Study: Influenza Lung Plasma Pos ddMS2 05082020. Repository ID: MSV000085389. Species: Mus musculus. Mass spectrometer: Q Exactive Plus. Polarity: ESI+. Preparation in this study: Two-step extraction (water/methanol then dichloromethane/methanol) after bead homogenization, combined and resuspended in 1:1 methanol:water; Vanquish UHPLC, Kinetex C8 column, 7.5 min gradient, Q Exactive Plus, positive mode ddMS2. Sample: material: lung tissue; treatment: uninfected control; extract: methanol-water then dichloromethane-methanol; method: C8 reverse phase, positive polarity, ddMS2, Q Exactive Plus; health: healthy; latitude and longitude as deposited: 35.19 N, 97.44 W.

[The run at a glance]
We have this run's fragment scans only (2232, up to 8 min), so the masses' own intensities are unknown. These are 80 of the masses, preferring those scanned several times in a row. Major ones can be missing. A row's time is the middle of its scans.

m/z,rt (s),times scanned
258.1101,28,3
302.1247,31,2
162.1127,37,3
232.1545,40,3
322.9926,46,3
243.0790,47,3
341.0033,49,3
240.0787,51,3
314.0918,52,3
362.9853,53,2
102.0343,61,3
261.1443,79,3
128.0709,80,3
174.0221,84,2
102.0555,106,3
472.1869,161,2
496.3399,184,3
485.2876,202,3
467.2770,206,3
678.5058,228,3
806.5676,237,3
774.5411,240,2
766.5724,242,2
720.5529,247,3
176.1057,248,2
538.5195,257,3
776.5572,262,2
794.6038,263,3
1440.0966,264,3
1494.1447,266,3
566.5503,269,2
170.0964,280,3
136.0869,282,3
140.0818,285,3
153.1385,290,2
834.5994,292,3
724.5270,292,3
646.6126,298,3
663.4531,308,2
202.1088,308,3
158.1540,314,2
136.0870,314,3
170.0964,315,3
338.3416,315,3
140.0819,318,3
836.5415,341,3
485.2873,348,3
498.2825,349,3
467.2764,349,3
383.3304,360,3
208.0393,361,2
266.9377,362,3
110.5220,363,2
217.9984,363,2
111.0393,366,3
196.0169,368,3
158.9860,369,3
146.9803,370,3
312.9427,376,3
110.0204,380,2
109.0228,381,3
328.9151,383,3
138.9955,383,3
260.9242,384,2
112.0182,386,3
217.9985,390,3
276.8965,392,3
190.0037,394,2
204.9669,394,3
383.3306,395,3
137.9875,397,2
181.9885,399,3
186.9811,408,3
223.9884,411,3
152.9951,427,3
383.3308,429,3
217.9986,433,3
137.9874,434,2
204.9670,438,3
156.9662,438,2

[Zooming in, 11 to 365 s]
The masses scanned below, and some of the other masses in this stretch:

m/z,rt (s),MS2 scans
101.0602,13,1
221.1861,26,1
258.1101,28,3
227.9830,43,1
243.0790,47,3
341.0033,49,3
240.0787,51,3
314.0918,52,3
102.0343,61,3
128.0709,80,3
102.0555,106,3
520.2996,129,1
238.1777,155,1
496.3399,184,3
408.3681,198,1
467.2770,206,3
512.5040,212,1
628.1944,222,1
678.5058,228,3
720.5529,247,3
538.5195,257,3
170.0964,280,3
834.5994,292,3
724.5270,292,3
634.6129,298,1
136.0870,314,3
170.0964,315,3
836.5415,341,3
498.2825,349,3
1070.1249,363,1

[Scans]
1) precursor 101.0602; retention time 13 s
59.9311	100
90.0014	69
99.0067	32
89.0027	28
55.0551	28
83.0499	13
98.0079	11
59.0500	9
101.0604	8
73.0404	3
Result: Composition C5H9O2+; not identified further. This scan alone may not settle the call. Much of the strong signal is not assigned to this ion.

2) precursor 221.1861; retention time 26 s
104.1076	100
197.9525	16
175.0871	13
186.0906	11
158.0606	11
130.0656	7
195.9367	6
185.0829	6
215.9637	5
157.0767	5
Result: Low-mass fragments fit 104.1076 C5H14NO+.

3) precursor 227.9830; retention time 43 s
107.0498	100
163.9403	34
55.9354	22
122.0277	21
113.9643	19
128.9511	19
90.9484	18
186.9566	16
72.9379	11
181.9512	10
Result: Reads as iron adduct ion (FeC6H8N2O4+). (p = 0.76)

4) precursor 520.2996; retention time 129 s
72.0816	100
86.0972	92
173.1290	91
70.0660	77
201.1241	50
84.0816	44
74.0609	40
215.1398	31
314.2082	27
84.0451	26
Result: C22H42N5O9+; most likely C22H41N5O9 as [M+H]+. No structure assigned. (p = 0.79).
Peak formulas, by exact mass: m/z 70.0660 C4H8N+; m/z 72.0816 C4H10N+; m/z 74.0609 C3H8NO+; m/z 84.0451 C4H6NO+; m/z 84.0816 C5H10N+; m/z 86.0972 C5H12N+; m/z 173.1290 C8H17N2O2+; m/z 201.1241 C9H17N2O3+; m/z 215.1398 C10H19N2O3+; m/z 314.2082 C15H28N3O4+

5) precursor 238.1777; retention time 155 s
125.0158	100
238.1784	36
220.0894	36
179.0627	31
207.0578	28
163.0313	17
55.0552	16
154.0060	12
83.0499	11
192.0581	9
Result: Composition C12H25NNaO2+; not identified further. This ion alone may not settle the call. Much of the strong signal is not assigned to this ion.

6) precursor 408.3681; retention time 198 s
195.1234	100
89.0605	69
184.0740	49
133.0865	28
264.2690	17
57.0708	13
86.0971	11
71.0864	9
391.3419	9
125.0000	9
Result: Low-mass fragments fit 133.0865 C6H13O3+, 89.0605 C4H9O2+, 86.0971 C5H12N+, 71.0864 C5H11+, 57.0708 C4H9+.

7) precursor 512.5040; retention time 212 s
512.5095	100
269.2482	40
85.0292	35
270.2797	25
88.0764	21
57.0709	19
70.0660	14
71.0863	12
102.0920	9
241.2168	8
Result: Tentative composition C32H66NO3+. (p = 0.88).
Peak formulas, by exact mass: m/z 57.0709 C4H9+; m/z 70.0660 C4H8N+; m/z 71.0863 C5H11+; m/z 85.0292 C4H5O2+; m/z 88.0764 C4H10NO+; m/z 102.0920 C5H12NO+; m/z 241.2168 C15H29O2+; m/z 269.2482 C17H33O2+; m/z 270.2797 C17H36NO+; m/z 512.5095 C32H66NO3+ precursor

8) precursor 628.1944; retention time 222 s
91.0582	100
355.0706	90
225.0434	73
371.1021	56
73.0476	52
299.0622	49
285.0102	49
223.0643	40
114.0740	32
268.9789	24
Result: Likely siloxane background ion. (p = 0.95)

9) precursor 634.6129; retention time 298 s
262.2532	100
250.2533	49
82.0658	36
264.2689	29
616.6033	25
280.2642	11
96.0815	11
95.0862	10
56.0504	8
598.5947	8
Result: Composition C41H80NO3+; not identified further.

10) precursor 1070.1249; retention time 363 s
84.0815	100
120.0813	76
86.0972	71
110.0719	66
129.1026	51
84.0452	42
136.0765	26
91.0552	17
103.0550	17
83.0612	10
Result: Low-mass fragments fit 136.0765 C8H10NO+, 120.0813 C8H10N+, 110.0719 C5H8N3+, 103.0550 C8H7+, 91.0552 C7H7+, 86.0972 C5H12N+, 84.0815 C5H10N+, 84.0452 C4H6NO+, 83.0612 C4H7N2+.

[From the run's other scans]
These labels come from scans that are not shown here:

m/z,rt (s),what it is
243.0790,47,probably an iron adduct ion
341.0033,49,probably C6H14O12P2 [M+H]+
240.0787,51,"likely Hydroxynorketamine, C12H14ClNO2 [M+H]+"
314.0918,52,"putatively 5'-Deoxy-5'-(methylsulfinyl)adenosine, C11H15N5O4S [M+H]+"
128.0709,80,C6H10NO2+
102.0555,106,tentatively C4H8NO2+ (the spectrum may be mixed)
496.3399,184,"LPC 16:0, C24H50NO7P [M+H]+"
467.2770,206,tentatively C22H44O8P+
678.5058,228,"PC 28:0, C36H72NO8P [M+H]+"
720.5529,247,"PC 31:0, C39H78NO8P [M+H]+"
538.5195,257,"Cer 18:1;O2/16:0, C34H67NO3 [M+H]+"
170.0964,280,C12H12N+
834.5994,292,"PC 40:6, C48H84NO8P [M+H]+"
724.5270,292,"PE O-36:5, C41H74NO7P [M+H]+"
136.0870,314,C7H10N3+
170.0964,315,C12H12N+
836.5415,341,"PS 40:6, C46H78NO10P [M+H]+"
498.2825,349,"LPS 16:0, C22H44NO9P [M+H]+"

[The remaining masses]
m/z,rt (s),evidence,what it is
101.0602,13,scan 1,probably C5H9O2+ (the spectrum may be mixed)
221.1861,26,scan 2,unknown
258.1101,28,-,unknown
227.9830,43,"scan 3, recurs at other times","probably an iron adduct ion (perhaps background, or a peak's tail)"
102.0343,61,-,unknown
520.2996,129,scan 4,probably C22H41N5O9 [M+H]+
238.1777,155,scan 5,probably C12H25NNaO2+ (the spectrum may be mixed)
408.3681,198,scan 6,unknown
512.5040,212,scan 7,tentatively C32H66NO3+
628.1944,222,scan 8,probably a siloxane background ion
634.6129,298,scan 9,probably C41H80NO3+
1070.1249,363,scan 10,unknown